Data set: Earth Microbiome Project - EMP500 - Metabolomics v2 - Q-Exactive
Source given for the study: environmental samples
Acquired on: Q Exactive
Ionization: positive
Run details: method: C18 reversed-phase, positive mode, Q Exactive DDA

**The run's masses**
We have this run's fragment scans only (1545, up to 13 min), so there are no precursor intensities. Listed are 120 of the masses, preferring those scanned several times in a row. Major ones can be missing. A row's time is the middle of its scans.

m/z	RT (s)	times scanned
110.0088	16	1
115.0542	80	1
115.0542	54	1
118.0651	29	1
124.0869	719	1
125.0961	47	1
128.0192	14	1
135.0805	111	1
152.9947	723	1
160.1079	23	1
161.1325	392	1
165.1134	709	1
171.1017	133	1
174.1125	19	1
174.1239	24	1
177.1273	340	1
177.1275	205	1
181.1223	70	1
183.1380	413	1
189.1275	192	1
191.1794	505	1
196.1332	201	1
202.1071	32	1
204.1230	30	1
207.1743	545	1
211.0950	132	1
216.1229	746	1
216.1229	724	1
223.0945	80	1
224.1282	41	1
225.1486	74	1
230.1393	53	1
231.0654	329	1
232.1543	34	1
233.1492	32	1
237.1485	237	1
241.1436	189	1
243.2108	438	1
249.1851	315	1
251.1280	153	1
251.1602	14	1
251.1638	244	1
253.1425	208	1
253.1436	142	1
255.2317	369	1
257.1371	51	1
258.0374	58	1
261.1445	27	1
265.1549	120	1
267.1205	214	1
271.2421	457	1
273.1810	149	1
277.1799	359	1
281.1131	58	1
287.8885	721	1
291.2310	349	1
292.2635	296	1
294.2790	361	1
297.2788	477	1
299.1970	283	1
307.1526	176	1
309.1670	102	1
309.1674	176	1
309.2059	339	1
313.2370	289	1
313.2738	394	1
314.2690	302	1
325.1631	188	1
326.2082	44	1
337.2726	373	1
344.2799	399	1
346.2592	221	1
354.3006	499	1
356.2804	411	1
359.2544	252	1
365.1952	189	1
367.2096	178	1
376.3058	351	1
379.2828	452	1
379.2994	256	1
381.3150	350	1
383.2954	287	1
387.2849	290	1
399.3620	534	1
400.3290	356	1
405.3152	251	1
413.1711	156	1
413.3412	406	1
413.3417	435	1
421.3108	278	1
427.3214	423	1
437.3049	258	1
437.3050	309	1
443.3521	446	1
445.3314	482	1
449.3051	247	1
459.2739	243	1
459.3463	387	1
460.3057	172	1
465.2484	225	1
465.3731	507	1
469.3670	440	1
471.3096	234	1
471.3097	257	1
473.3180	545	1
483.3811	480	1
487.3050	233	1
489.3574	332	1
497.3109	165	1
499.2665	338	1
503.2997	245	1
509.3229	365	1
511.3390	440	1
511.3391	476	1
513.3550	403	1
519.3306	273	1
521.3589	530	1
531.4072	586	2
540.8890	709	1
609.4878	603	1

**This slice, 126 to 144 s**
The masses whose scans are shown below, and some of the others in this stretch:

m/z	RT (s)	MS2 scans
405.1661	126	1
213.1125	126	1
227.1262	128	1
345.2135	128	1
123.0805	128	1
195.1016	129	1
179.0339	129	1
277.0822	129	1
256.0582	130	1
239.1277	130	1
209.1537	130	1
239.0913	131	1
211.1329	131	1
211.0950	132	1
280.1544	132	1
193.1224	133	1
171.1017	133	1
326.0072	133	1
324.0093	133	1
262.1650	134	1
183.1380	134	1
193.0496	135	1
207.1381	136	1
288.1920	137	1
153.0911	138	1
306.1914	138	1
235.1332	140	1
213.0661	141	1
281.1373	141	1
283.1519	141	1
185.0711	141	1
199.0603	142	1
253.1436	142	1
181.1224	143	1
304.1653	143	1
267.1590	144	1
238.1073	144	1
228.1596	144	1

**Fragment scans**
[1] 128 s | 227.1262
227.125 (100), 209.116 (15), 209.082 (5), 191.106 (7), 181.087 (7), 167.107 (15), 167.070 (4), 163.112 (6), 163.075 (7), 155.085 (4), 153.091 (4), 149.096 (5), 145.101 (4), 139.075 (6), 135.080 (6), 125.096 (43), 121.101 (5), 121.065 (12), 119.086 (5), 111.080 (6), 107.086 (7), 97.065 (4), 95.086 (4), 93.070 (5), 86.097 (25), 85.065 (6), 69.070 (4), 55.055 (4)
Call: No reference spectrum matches. No confident formula. Precursor loses H2O to 209.116. Fragments with one fitting formula: 167.107 C10H15O2+, 163.112 C11H15O+, 149.096 C10H13O+, 135.080 C9H11O+, 125.096 C8H13O+, 121.065 C8H9O+, 119.086 C9H11+, 111.080 C7H11O+, 107.086 C8H11+, 97.065 C6H9O+, 95.086 C7H11+, 93.070 C7H9+, 86.097 C5H12N+, 85.065 C5H9O+, 69.070 C5H9+, 55.055 C4H7+.

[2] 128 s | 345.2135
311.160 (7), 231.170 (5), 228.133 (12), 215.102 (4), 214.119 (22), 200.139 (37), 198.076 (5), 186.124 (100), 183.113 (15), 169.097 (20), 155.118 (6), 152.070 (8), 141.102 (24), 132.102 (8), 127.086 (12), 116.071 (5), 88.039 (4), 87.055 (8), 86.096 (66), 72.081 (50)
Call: C15H29N4O5+; most likely C15H28N4O5 as [M+H]+. No structure assigned.
Ranked candidates for C15H28N4O5 [M+H]+:
Asn-Val-Ile, CCC(C)C(NC(=O)C(NC(=O)C(N)CC(N)=O)C(C)C)C(=O)O, p=0.11
Asn-Val-Leu, CC(C)CC(NC(=O)C(NC(=O)C(N)CC(N)=O)C(C)C)C(=O)O, p=0.05
none of these, p=0.84
Assigned peaks:
72.081 = C4H10N+
86.096 = C5H12N+
87.055 = C3H7N2O+
88.039 = C3H6NO2+
116.071 = C5H10NO2+
127.086 = C6H11N2O+
132.102 = C6H14NO2+
141.102 = C7H13N2O+
152.070 = C8H10NO2+
155.118 = C8H15N2O+
169.097 = C8H13N2O2+
183.113 = C9H15N2O2+
186.124 = C8H16N3O2+
198.076 = C9H12NO4+
200.139 = C9H18N3O2+
214.119 = C9H16N3O3+
215.102 = C9H15N2O4+
228.133 = C10H18N3O3+
231.170 = C11H23N2O3+

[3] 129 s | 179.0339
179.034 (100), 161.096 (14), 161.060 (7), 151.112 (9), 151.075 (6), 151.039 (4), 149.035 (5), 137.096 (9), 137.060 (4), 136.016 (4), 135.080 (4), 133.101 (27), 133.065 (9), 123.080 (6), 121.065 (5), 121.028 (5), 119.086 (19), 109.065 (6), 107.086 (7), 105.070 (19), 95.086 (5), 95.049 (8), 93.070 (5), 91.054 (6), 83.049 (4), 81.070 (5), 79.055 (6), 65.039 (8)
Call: The ion is C9H7O4+. This scan alone may not settle the call.

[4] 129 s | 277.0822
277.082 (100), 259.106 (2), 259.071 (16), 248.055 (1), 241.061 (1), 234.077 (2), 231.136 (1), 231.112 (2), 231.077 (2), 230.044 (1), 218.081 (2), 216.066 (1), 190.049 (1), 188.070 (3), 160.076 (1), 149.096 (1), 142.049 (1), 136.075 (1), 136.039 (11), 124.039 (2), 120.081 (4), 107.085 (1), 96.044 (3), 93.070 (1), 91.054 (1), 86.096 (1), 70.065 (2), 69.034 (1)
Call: The ion is C13H13N2O5+.
Assigned peaks:
69.034 = C4H5O+
70.065 = C4H8N+
91.054 = C7H7+
93.070 = C7H9+
96.044 = C5H6NO+
120.081 = C8H10N+
124.039 = C6H6NO2+
136.039 = C7H6NO2+
136.075 = C8H10NO+
142.049 = C6H8NO3+
149.096 = C10H13O+
160.076 = C10H10NO+
188.070 = C11H10NO2+ (loss of C2H3NO3)
190.049 = C10H8NO3+ (loss of C3H5NO2)
216.066 = C12H10NO3+ (loss of CH3NO2)
218.081 = C12H12NO3+ (loss of CHNO2)
230.044 = C12H8NO4+ (loss of CH5NO)
231.077 = C12H11N2O3+ (loss of CH2O2)
241.061 = C13H9N2O3+ (loss of 2 H2O)
248.055 = C12H10NO5+ (loss of CH3N)
259.071 = C13H11N2O4+ (loss of H2O)
277.082 = C13H13N2O5+ precursor

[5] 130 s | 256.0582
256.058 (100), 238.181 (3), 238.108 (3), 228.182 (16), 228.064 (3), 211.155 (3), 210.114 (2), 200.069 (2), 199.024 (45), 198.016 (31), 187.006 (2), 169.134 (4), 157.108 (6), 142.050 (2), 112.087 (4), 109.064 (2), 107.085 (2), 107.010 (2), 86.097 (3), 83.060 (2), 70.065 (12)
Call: The ion is C12H11NNaO4+. Another ion of the same compound would help confirm this.
Assigned peaks:
70.065 = C4H8N+
107.010 = C4H4NaO2+
109.064 = C7H9O+
142.050 = C6H8NO3+
198.016 = C9H5NNaO3+ (loss of C3H6O)
199.024 = C9H6NNaO3+•
256.058 = C12H11NNaO4+ precursor

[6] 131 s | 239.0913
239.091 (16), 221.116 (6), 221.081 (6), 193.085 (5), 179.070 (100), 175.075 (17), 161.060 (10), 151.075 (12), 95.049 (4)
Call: C12H15O5+; most likely C12H14O5 as [M+H]+. No structure assigned.
Assigned peaks:
95.049 = C6H7O+
151.075 = C9H11O2+ (loss of C3H4O3)
161.060 = C10H9O2+ (loss of C2H6O3)
175.075 = C11H11O2+ (loss of CH2O2 + H2O)
179.070 = C10H11O3+ (loss of C2H4O2)
221.081 = C12H13O4+ (loss of H2O)
239.091 = C12H15O5+ precursor

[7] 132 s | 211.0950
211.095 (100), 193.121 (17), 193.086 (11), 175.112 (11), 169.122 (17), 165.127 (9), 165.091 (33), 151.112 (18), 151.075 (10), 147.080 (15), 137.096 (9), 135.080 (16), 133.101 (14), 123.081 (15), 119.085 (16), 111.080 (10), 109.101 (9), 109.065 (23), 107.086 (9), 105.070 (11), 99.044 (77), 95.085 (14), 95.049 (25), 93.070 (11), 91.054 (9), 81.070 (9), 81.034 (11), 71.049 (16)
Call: Ion formula probably C9H16NaO4+.
Assigned peaks:
71.049 = C4H7O+
81.034 = C5H5O+
81.070 = C6H9+
91.054 = C7H7+
93.070 = C7H9+
95.049 = C6H7O+
95.085 = C7H11+
99.044 = C5H7O2+
105.070 = C8H9+
107.086 = C8H11+
109.065 = C7H9O+
109.101 = C8H13+
111.080 = C7H11O+
119.085 = C9H11+
123.081 = C8H11O+
135.080 = C9H11O+
137.096 = C9H13O+
151.075 = C9H11O2+
211.095 = C9H16NaO4+ precursor

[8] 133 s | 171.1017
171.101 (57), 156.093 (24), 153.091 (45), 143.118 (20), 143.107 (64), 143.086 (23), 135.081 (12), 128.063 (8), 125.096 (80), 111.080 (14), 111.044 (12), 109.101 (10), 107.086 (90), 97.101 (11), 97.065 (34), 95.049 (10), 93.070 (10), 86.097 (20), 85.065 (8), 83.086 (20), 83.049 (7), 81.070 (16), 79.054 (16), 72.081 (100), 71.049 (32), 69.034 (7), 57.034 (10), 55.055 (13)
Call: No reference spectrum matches. No confident formula. Precursor loses H2O to 153.091, CO to 143.107, CH2O2 to 125.096, CH2O2 + H2O to 107.086. Fragments with one fitting formula: 153.091 C9H13O2+, 143.107 C8H15O2+, 125.096 C8H13O+, 111.080 C7H11O+, 111.044 C6H7O2+, 109.101 C8H13+, 107.086 C8H11+, 97.101 C7H13+, 97.065 C6H9O+, 95.049 C6H7O+, 93.070 C7H9+, 85.065 C5H9O+, 83.086 C6H11+, 83.049 C5H7O+, 81.070 C6H9+, 79.054 C6H7+, 71.049 C4H7O+, 69.034 C4H5O+, 57.034 C3H5O+, 55.055 C4H7+.

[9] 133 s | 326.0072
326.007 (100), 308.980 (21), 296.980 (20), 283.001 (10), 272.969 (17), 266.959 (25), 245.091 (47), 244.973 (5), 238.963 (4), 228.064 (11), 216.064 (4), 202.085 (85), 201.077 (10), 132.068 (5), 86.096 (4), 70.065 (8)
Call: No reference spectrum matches. No confident formula. Precursor loses NH3 to 308.980, HNCO to 283.001. Fragments with one fitting formula: 70.065 C4H8N+.

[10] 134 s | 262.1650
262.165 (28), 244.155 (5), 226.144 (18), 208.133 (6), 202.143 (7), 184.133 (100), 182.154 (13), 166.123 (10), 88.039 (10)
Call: The ion is C12H24NO5+.
Assigned peaks:
88.039 = C3H6NO2+
166.123 = C10H16NO+
182.154 = C11H20NO+ (loss of CH4O4)
184.133 = C10H18NO2+ (loss of C2H6O3)
202.143 = C10H20NO3+ (loss of C2H4O2)
208.133 = C12H18NO2+ (loss of 3 H2O)
226.144 = C12H20NO3+ (loss of 2 H2O)
244.155 = C12H22NO4+ (loss of H2O)
262.165 = C12H24NO5+ precursor

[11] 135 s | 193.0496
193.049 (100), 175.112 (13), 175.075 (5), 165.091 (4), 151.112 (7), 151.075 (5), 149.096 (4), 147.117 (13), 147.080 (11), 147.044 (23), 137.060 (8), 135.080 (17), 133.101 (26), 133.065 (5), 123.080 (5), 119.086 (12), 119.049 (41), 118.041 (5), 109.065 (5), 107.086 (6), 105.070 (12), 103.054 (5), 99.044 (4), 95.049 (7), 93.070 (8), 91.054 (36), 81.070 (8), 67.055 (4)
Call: C10H9O4+; most likely C10H8O4 as [M+H]+. No structure assigned.
Ranked candidates for C10H8O4 [M+H]+:
4-Methylesculetin, Cc1cc(=O)oc2cc(O)c(O)cc12, p=0.08
4-Methyldaphnetin, Cc1cc(=O)oc2c(O)c(O)ccc12, p=0.05
none of these, p=0.87
Assigned peaks:
91.054 = C7H7+
93.070 = C7H9+ (loss of C3O4)
95.049 = C6H7O+ (loss of C4H2O3)
103.054 = C8H7+ (loss of C2H2O4)
105.070 = C8H9+ (loss of C2O4)
109.065 = C7H9O+ (loss of C3O3)
118.041 = C8H6O+•
119.049 = C8H7O+ (loss of C2H2O3)
137.060 = C8H9O2+ (loss of C2O2)
147.044 = C9H7O2+ (loss of CH2O2)
193.049 = C10H9O4+ precursor

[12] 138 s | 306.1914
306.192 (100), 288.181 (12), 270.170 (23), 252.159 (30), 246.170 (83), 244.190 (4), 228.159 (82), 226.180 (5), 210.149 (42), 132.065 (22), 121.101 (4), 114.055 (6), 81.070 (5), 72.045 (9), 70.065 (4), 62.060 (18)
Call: C14H28NO6+; most likely C14H27NO6 as [M+H]+. No structure assigned.
Assigned peaks:
62.060 = C2H8NO+
70.065 = C4H8N+
72.045 = C3H6NO+
81.070 = C6H9+
114.055 = C5H8NO2+
132.065 = C5H10NO3+
210.149 = C12H20NO2+
226.180 = C13H24NO2+ (loss of CH4O4)
228.159 = C12H22NO3+ (loss of C2H6O3)
244.190 = C13H26NO3+ (loss of CH2O3)
246.170 = C12H24NO4+ (loss of C2H4O2)
252.159 = C14H22NO3+ (loss of 3 H2O)
270.170 = C14H24NO4+ (loss of 2 H2O)
288.181 = C14H26NO5+ (loss of H2O)
306.192 = C14H28NO6+ precursor

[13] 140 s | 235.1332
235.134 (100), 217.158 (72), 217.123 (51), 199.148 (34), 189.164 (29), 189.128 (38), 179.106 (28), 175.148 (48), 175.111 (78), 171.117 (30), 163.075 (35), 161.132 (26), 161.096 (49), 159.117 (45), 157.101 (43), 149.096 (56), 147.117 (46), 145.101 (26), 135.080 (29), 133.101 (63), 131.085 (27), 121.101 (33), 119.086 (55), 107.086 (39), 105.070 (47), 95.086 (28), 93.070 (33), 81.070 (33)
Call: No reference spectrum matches. No confident formula. Precursor loses H2O to 217.123, CH2O2 to 189.128, C2H4O2 to 175.111, CH2O2 + H2O to 171.117. Fragments with one fitting formula: 171.117 C13H15+, 157.101 C12H13+, 149.096 C10H13O+, 135.080 C9H11O+, 119.086 C9H11+, 107.086 C8H11+, 105.070 C8H9+, 95.086 C7H11+, 93.070 C7H9+, 81.070 C6H9+.

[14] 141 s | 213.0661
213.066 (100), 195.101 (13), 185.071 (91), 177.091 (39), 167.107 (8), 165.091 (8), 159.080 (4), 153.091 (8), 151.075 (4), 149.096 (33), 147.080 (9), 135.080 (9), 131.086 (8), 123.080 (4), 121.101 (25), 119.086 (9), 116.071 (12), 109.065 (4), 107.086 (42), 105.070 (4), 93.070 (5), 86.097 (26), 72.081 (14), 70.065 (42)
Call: The ion is C12H9N2O2+. This scan alone may not settle the call.

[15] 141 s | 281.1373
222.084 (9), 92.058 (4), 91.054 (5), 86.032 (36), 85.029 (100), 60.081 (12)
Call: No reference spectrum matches. No confident formula. Fragments with one fitting formula: 85.029 C4H5O2+, 60.081 C3H10N+.

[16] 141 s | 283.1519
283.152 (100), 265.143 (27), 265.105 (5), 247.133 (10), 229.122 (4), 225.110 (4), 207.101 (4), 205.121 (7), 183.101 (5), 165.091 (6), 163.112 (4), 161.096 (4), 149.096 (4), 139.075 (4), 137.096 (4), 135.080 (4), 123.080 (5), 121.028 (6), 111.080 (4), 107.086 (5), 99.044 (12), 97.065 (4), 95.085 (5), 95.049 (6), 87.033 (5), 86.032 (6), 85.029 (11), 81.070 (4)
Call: C13H24NaO5+; most likely C13H24O5 as [M+Na]+. No structure assigned. This scan alone may not settle the call.
Assigned peaks:
81.070 = C6H9+
85.029 = C4H5O2+
95.049 = C6H7O+
95.085 = C7H11+
97.065 = C6H9O+
99.044 = C5H7O2+
107.086 = C8H11+
111.080 = C7H11O+
121.028 = C7H5O2+
123.080 = C8H11O+
135.080 = C9H11O+
137.096 = C9H13O+
139.075 = C8H11O2+
149.096 = C10H13O+
161.096 = C11H13O+
163.112 = C11H15O+
165.091 = C10H13O2+
183.101 = C10H15O3+
205.121 = C13H17O2+
225.110 = C10H18NaO4+ (loss of C3H6O)
283.152 = C13H24NaO5+ precursor

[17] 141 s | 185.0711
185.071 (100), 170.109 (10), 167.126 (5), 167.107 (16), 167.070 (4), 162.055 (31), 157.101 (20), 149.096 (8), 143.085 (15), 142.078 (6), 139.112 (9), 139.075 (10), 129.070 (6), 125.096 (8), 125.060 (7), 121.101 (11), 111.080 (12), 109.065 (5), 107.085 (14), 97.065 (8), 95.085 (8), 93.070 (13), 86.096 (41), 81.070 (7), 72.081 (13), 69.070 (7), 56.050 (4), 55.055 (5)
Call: The ion is C11H9N2O+. Possibly formed in the source. Some main peaks are unassigned, so the spectrum may be mixed.

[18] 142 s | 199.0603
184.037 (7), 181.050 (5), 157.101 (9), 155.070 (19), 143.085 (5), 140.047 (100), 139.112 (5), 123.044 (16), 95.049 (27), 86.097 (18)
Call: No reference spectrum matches. No confident formula. Precursor loses CO2 to 155.070. Fragments with one fitting formula: 155.070 C8H11O3+, 123.044 C7H7O2+, 95.049 C6H7O+.

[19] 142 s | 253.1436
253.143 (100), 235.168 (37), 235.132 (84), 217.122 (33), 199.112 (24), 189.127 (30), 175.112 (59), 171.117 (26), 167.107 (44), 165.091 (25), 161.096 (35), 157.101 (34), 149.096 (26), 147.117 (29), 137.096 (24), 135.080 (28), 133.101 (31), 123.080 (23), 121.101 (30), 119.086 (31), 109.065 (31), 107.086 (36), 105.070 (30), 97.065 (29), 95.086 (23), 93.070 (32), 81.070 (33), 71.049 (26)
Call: The ion is C14H21O4+.
Assigned peaks:
71.049 = C4H7O+
81.070 = C6H9+
93.070 = C7H9+
95.086 = C7H11+
97.065 = C6H9O+
105.070 = C8H9+
107.086 = C8H11+
109.065 = C7H9O+
119.086 = C9H11+
123.080 = C8H11O+
135.080 = C9H11O+
137.096 = C9H13O+
149.096 = C10H13O+
157.101 = C12H13+
161.096 = C11H13O+ (loss of C3H8O3)
165.091 = C10H13O2+ (loss of C4H8O2)
167.107 = C10H15O2+ (loss of C4H6O2)
171.117 = C13H15+
175.112 = C12H15O+ (loss of C2H6O3)
189.127 = C13H17O+ (loss of CH2O2 + H2O)
199.112 = C14H15O+ (loss of 3 H2O)
217.122 = C14H17O2+ (loss of 2 H2O)
253.143 = C14H21O4+ precursor

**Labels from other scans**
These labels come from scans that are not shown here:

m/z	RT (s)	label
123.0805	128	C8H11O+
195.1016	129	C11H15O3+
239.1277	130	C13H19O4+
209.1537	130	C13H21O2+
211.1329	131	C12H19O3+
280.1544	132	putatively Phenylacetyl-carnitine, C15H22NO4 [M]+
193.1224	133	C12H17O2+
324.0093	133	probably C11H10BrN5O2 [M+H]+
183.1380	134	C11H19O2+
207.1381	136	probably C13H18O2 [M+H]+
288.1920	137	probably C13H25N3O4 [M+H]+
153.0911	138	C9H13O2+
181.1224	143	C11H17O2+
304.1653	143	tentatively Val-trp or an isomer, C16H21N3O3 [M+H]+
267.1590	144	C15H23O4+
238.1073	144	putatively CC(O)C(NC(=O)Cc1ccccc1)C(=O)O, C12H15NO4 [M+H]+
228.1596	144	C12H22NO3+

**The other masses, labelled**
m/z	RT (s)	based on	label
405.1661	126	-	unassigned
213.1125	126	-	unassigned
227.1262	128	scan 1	unassigned
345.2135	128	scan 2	probably C15H28N4O5 [M+H]+
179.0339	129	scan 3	probably C9H7O4+
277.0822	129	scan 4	C13H13N2O5+
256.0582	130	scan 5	probably C12H11NNaO4+
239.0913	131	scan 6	probably C12H14O5 [M+H]+
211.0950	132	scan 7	tentatively C9H16NaO4+
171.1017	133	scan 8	unassigned
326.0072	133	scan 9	unassigned
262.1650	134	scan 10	C12H24NO5+
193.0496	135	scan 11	probably C10H8O4 [M+H]+
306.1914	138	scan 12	probably C14H27NO6 [M+H]+
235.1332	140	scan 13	unassigned
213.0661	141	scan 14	probably C12H9N2O2+
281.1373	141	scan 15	unassigned
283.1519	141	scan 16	probably C13H24O5 [M+Na]+
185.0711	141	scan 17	probably C11H9N2O+ (the spectrum may be mixed)
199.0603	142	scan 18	unassigned
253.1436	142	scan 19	C14H21O4+